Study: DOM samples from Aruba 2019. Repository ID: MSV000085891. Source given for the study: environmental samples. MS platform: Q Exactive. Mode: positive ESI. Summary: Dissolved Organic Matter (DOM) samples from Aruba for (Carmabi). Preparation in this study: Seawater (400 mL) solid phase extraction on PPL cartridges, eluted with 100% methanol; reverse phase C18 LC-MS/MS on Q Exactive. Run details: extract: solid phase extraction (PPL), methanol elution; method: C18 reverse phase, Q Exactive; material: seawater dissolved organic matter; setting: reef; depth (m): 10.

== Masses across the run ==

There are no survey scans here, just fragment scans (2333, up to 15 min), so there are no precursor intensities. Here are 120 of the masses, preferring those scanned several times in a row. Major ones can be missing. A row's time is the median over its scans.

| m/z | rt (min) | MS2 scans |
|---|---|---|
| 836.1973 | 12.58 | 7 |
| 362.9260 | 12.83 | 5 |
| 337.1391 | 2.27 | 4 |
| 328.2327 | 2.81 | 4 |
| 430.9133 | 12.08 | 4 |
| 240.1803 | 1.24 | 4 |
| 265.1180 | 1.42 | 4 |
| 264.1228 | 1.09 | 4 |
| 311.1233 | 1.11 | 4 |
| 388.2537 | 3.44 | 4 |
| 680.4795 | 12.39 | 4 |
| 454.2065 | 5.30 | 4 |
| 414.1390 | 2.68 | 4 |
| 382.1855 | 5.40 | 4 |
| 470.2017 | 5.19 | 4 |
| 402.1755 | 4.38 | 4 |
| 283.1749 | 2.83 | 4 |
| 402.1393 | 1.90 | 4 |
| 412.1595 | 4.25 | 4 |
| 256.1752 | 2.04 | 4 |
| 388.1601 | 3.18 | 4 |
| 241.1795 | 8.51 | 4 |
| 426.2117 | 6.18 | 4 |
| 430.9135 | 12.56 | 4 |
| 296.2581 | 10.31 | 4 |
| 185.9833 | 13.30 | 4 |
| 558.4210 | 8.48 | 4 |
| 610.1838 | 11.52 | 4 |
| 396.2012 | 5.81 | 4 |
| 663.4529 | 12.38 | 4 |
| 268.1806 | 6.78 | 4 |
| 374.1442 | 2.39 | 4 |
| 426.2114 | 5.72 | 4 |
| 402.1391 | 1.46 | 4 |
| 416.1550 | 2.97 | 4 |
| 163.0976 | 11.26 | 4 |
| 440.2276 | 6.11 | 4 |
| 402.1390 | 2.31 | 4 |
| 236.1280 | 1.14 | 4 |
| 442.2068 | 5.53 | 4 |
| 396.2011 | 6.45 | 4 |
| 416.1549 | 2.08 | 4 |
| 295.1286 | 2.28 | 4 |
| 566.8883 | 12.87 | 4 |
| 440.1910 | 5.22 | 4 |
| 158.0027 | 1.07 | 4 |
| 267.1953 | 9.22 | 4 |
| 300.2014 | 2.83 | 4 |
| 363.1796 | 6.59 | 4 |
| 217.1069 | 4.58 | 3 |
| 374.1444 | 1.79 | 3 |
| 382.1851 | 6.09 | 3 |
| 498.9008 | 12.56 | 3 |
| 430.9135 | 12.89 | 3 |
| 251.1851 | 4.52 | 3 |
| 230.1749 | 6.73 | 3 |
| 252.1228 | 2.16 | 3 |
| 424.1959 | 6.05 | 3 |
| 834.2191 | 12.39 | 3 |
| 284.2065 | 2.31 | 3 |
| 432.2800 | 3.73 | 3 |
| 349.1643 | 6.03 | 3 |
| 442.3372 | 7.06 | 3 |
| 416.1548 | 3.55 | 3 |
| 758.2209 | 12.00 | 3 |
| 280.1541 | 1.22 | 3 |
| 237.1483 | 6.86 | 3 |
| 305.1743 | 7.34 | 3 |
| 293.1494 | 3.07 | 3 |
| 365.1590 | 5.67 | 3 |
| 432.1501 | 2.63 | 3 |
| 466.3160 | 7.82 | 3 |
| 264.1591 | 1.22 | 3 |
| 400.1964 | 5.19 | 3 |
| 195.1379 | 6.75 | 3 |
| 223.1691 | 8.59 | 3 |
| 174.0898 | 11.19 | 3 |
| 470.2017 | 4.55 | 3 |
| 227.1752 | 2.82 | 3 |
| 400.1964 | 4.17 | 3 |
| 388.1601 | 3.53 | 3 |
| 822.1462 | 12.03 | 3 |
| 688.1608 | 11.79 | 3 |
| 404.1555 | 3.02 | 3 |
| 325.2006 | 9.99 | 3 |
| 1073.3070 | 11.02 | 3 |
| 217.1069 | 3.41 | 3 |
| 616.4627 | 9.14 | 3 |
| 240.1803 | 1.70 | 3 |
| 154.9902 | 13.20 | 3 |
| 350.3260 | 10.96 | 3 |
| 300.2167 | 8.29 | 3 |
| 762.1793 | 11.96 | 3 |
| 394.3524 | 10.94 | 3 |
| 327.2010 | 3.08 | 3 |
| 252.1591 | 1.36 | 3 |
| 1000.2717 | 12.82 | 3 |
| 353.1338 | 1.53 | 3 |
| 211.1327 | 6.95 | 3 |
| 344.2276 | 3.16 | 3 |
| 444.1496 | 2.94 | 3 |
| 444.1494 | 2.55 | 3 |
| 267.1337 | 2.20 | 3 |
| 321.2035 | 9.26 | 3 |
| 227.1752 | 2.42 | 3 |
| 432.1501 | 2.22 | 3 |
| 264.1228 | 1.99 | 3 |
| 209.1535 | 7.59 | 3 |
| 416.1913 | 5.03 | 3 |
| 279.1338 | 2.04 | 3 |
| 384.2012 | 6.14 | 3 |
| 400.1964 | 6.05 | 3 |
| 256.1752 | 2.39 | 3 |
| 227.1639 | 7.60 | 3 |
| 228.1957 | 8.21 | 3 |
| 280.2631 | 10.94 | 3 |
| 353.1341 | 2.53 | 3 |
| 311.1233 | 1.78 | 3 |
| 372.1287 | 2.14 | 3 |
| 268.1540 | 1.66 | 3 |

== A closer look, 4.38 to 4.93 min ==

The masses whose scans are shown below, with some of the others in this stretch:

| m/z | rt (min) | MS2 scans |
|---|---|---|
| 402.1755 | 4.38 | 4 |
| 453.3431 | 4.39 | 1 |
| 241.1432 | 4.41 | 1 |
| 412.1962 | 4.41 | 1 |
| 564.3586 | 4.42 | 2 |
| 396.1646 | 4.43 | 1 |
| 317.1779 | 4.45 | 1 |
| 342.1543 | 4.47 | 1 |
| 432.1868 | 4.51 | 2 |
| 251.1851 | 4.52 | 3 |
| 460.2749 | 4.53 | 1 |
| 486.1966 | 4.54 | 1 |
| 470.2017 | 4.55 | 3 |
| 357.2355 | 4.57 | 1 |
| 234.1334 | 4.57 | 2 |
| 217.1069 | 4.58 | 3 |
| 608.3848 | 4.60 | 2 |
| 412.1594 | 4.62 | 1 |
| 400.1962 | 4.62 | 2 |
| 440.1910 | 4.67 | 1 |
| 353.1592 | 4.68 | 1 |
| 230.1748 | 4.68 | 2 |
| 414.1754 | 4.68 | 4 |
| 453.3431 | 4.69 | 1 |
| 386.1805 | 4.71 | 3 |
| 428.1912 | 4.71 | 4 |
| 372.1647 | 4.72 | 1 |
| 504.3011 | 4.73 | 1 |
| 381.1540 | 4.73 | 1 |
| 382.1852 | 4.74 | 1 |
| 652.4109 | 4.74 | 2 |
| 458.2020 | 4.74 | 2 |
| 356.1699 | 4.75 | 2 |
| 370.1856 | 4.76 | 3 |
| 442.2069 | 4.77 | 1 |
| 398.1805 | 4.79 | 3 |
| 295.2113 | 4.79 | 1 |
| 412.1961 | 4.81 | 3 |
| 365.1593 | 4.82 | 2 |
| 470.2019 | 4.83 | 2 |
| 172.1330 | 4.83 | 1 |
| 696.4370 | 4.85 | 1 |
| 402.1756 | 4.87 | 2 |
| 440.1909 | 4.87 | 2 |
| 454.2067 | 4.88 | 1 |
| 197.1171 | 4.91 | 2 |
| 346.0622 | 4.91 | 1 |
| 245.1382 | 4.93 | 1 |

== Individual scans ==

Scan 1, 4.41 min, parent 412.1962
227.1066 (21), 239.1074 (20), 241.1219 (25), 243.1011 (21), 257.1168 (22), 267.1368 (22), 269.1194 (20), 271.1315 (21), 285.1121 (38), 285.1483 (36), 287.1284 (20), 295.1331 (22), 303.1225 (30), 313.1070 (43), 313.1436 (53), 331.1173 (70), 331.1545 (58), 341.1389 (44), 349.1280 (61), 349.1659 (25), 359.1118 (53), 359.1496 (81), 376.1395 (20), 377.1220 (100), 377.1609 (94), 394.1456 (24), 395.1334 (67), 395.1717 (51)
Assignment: Losses from the precursor: NH3 to 395.1717, H2O + NH3 to 377.1609. Assigned ions: 377.1609 C20H25O7+, 359.1496 C20H23O6+, 331.1173 C18H19O6+. Ion C20H30NO8+, likely [M+NH4]+ of C20H26O8; structure open.

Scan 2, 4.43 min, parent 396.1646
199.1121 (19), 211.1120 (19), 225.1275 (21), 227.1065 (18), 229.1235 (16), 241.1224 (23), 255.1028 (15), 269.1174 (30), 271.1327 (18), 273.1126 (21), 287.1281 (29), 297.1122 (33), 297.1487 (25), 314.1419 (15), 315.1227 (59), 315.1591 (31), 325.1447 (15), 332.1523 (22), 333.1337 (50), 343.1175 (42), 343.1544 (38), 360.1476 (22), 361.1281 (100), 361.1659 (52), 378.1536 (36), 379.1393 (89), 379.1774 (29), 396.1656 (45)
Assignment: Losses from the precursor: NH3 to 379.1393, H2O + NH3 to 361.1281. Ion C19H26NO8+, likely [M+NH4]+ of C19H22O8; structure open.

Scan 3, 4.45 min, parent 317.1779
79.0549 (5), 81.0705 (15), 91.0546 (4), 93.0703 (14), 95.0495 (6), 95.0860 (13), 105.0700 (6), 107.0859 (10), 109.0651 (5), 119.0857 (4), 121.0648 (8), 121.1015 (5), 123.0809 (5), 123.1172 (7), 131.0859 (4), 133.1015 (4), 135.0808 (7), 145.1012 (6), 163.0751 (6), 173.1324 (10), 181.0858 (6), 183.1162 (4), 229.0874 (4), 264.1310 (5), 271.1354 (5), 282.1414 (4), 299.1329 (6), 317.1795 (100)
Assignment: Losses from the precursor: H2O + NH3 to 282.1414. Low-mass fragments fit 173.1324 C13H17+, 107.0859 C8H11+, 95.0860 C7H11+, 93.0703 C7H9+, 81.0705 C6H9+. Tentative formulas, best first: C16H29O4S+ 0.29. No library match.

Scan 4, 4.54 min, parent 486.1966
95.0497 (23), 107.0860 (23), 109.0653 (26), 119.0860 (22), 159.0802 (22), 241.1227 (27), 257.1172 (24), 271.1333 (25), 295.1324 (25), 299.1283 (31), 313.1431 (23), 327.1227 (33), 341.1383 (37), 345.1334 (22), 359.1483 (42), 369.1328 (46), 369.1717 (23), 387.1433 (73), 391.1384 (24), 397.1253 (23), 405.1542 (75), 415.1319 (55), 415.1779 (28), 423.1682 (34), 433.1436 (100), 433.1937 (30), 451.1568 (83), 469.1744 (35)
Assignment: Ion C22H32NO11+, likely [M+NH4]+ of C22H28O11; structure open.

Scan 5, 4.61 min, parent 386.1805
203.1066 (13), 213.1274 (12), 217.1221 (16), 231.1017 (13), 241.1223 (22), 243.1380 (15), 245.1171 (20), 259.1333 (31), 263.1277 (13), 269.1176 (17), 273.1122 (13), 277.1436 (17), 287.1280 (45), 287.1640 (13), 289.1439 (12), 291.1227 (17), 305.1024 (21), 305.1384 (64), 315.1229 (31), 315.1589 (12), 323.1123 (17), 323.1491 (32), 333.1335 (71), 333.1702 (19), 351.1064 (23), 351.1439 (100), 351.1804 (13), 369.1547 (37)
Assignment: Assigned ions: 369.1547 C18H25O8+, 351.1439 C18H23O7+, 333.1335 C18H21O6+, 323.1491 C17H23O6+, 305.1384 C17H21O5+, 287.1280 C17H19O4+. Ion C18H28NO8+, likely [M+NH4]+ of C18H24O8; structure open.

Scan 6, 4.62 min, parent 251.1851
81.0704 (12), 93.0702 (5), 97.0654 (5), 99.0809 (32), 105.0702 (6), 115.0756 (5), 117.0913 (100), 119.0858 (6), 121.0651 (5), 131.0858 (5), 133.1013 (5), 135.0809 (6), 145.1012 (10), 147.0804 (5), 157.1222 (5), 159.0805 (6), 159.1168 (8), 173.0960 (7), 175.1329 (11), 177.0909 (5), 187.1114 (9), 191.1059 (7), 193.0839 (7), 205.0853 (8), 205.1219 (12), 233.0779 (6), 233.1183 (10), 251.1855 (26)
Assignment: Ion C12H27O5+, likely [M+H]+ of C12H26O5; structure open. Likely class: Organooxygen compounds.

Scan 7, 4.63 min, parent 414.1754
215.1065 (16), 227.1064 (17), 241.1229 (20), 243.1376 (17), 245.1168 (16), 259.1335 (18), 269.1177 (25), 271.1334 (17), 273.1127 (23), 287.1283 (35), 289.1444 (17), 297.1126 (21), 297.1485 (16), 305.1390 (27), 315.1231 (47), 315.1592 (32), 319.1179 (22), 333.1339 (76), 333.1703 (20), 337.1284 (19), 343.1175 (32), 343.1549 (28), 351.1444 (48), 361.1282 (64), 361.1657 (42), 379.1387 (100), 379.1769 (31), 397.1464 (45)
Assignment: Assigned product ions: 379.1387 C19H23O8+, 361.1282 C19H21O7+, 351.1444 C18H23O7+, 333.1339 C18H21O6+, 315.1231 C18H19O5+, 287.1283 C17H19O4+. Ion C19H28NO9+, likely [M+NH4]+ of C19H24O9; structure open.

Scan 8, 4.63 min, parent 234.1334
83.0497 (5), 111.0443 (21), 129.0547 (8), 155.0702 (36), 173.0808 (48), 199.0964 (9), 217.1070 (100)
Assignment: Assigned ions: 217.1070 C10H17O5+, 173.0808 C8H13O4+. Composition C10H20NO5+; not identified further.

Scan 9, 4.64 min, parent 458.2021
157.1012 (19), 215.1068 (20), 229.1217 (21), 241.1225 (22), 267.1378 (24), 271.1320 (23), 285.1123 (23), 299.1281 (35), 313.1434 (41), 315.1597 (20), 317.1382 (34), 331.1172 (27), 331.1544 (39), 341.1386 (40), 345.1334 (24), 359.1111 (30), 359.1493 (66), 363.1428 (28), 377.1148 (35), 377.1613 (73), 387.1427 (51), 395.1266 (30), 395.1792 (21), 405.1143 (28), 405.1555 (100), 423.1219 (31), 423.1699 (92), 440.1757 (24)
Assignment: Composition C21H32NO10+; not identified further.

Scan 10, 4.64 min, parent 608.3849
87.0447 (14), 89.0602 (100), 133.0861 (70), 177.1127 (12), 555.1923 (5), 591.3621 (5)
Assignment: Fragments: 133.0861 C6H13O3+, 89.0602 C4H9O2+. [M+NH4]+ of C26H54O14. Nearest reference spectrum HO-PEG13-OH, OCCOCCOCCOCCOCCOCCOCCOCCOCCOCCOCCOCCOCCO; the fit is partial, so an isomer is as likely.

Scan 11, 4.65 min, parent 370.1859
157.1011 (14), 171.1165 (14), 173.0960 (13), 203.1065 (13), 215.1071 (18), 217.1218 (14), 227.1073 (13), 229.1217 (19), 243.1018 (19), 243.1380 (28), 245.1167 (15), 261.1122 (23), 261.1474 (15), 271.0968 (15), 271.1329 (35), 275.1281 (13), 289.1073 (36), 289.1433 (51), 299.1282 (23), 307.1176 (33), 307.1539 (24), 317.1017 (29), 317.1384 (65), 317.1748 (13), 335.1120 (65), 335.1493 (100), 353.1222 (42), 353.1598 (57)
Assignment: Assigned ions: 353.1598 C18H25O7+, 335.1493 C18H23O6+, 317.1384 C18H21O5+. Ion C18H28NO7+, likely [M+NH4]+ of C18H24O7; structure open.

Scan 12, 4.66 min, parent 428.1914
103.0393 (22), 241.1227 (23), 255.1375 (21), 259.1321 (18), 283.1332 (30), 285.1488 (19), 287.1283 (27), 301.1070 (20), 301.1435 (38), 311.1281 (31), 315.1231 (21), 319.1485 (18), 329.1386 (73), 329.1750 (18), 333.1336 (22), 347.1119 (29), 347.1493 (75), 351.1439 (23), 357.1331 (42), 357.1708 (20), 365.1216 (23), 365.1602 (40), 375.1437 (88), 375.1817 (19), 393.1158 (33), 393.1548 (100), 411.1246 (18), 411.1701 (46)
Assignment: Ion C20H30NO9+, likely [M+NH4]+ of C20H26O9; structure open.

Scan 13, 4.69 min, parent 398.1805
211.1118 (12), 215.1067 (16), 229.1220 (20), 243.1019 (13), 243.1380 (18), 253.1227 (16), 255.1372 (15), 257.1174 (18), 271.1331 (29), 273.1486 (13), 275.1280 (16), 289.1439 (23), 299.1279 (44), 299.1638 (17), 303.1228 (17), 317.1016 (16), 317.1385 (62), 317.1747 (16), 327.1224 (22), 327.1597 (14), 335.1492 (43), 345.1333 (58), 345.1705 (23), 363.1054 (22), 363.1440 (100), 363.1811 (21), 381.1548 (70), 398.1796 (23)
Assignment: Fragments: 381.1548 C19H25O8+, 363.1440 C19H23O7+, 317.1385 C18H21O5+. Composition C19H28NO8+; not identified further.

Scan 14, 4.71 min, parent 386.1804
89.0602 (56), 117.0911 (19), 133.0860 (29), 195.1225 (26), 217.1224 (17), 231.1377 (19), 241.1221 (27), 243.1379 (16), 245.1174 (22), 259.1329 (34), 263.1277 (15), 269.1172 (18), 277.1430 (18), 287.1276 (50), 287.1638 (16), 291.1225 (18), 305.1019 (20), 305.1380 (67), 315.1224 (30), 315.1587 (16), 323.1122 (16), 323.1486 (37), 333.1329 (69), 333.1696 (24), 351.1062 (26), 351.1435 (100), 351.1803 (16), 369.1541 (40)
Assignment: Ion C18H28NO8+, likely [M+NH4]+ of C18H24O8; structure open.

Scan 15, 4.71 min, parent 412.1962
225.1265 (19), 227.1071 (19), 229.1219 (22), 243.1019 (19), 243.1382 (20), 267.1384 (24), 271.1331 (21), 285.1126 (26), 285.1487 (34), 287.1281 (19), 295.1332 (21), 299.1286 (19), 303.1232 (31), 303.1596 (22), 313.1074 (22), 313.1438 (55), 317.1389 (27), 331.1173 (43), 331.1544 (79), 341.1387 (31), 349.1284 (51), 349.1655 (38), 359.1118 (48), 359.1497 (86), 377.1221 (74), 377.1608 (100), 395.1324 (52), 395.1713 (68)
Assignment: Ion C20H30NO8+, likely [M+NH4]+ of C20H26O8; structure open.

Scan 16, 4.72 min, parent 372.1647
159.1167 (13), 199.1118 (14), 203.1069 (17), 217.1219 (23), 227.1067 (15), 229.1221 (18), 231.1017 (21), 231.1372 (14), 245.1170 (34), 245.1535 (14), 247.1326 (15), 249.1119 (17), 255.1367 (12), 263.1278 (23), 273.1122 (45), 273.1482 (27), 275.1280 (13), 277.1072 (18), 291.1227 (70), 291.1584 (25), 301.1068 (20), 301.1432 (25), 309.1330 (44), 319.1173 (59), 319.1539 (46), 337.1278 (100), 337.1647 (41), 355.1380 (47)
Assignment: Losses from the precursor: H2O + NH3 to 337.1278. Fragment formulas: 319.1173 C17H19O6+, 291.1227 C16H19O5+. Ion C17H26NO8+, likely [M+NH4]+ of C17H22O8; structure open.

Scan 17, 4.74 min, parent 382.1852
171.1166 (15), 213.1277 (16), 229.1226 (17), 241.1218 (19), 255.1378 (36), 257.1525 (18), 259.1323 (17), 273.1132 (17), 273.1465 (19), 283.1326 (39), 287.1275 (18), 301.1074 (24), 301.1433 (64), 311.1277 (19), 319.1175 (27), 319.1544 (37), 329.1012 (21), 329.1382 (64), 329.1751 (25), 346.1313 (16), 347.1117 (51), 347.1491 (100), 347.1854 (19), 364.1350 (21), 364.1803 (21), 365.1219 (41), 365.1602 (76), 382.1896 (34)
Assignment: Assigned product ions: 365.1602 C19H25O7+, 347.1491 C19H23O6+. Ion C19H28NO7+, likely [M+NH4]+ of C19H24O7; structure open.

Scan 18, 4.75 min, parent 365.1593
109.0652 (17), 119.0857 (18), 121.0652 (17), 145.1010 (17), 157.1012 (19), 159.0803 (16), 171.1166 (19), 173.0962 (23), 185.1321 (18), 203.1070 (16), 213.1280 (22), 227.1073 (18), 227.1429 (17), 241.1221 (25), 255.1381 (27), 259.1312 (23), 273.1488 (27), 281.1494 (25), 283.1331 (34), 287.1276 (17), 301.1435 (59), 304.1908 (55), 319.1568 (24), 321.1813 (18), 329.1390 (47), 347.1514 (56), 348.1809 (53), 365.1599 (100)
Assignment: Fragments: 329.1390 C19H21O5+, 301.1435 C18H21O4+. Ion C19H25O7+, likely [M+H]+ of C19H24O7; structure open.

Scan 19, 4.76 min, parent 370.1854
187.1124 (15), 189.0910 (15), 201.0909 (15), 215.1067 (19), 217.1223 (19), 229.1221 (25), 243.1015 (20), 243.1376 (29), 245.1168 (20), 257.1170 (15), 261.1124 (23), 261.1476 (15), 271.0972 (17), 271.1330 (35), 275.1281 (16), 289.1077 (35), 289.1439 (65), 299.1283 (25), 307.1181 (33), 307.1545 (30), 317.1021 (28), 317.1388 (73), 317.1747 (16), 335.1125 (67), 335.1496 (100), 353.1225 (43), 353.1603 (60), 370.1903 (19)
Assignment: Assigned product ions: 335.1496 C18H23O6+, 317.1388 C18H21O5+. Ion C18H28NO7+, likely [M+NH4]+ of C18H24O7; structure open.

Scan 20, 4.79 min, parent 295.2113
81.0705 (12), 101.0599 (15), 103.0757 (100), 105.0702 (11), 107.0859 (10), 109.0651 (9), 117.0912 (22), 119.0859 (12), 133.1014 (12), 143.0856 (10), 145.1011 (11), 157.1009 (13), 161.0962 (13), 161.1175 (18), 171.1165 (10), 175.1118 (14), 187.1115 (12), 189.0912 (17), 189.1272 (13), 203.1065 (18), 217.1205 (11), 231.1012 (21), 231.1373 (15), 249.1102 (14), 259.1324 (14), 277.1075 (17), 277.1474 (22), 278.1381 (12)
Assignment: Ion C14H31O6+, likely [M+H]+ of C14H30O6; structure open.

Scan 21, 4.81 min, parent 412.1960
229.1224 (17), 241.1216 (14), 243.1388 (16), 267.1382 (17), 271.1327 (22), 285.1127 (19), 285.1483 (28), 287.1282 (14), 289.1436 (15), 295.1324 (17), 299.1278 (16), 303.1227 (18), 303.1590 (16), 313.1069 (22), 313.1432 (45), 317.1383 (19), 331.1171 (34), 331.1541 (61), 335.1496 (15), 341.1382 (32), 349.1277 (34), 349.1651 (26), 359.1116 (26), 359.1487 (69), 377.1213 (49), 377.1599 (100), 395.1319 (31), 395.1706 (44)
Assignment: Ion C20H30NO8+, likely [M+NH4]+ of C20H26O8; structure open.

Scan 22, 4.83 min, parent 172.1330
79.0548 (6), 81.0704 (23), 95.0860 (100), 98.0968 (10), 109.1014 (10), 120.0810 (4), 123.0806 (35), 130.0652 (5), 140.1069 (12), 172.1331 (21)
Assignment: Assigned product ions: 123.0806 C8H11O+, 95.0860 C7H11+, 81.0704 C6H9+. Composition C9H18NO2+; not identified further.

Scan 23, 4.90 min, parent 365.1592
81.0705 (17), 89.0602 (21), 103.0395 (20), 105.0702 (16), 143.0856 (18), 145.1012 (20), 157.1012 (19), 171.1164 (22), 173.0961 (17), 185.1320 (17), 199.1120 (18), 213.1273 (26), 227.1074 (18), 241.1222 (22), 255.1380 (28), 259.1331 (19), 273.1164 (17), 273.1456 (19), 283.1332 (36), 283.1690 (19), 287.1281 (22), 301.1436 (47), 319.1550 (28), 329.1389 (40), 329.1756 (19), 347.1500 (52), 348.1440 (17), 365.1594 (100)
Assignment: Fragment formulas: 347.1500 C19H23O6+, 329.1389 C19H21O5+, 319.1550 C18H23O5+, 301.1436 C18H21O4+, 283.1332 C18H19O3+, 255.1380 C17H19O2+. Composition C19H25O7+; not identified further.

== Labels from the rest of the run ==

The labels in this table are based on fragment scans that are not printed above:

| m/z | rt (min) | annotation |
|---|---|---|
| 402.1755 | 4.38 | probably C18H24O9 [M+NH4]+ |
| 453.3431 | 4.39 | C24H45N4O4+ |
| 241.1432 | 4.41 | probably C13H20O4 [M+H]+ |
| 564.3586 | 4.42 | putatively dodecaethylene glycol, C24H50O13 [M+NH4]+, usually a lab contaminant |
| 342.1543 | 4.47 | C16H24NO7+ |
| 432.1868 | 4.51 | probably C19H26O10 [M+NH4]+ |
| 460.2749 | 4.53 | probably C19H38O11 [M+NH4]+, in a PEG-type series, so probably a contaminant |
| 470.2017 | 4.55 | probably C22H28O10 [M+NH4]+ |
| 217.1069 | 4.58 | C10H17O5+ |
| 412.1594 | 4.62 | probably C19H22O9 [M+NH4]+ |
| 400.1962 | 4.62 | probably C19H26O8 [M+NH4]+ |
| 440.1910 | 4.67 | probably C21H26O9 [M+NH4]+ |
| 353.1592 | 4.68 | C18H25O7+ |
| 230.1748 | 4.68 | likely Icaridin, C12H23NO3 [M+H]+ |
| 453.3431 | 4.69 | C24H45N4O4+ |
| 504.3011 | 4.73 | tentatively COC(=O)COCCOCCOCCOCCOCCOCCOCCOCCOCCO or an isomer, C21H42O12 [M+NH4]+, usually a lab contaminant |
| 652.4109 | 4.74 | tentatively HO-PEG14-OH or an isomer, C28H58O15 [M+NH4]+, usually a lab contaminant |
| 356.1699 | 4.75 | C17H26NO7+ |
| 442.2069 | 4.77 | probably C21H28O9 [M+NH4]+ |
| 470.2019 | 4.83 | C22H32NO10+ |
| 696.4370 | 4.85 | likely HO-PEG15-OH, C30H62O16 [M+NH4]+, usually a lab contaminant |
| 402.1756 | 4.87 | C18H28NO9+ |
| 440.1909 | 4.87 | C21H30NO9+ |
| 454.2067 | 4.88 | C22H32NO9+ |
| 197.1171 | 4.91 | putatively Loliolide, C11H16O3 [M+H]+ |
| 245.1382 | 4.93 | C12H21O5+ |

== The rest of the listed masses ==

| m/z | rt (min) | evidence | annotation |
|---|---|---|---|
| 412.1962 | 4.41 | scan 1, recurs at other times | probably C20H26O8 [M+NH4]+ (perhaps background, or a peak's tail) |
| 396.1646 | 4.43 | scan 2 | probably C19H22O8 [M+NH4]+ |
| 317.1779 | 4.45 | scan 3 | unassigned |
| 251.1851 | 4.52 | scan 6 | probably C12H26O5 [M+H]+ |
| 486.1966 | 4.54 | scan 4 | probably C22H28O11 [M+NH4]+ |
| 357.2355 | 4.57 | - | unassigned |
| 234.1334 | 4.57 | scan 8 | C10H20NO5+ |
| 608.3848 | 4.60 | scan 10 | tentatively HO-PEG13-OH or an isomer, C26H54O14 [M+NH4]+, usually a lab contaminant |
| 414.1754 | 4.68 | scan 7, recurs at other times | probably C19H24O9 [M+NH4]+ (perhaps background, or a peak's tail) |
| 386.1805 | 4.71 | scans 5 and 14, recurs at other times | probably C18H24O8 [M+NH4]+ (perhaps background, or a peak's tail) |
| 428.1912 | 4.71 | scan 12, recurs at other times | probably C20H26O9 [M+NH4]+ (perhaps background, or a peak's tail) |
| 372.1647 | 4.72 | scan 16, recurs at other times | probably C17H22O8 [M+NH4]+ (perhaps background, or a peak's tail) |
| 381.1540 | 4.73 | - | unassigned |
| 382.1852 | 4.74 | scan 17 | probably C19H24O7 [M+NH4]+ |
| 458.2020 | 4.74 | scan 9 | C21H32NO10+ |
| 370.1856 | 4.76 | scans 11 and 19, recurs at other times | probably C18H24O7 [M+NH4]+ (perhaps background, or a peak's tail) |
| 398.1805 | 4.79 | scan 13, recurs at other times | C19H28NO8+ (perhaps background, or a peak's tail) |
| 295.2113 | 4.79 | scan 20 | probably C14H30O6 [M+H]+ |
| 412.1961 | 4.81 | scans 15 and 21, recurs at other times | probably C20H26O8 [M+NH4]+ (perhaps background, or a peak's tail) |
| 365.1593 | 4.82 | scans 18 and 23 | probably C19H24O7 [M+H]+ |
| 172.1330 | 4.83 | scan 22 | C9H18NO2+ |
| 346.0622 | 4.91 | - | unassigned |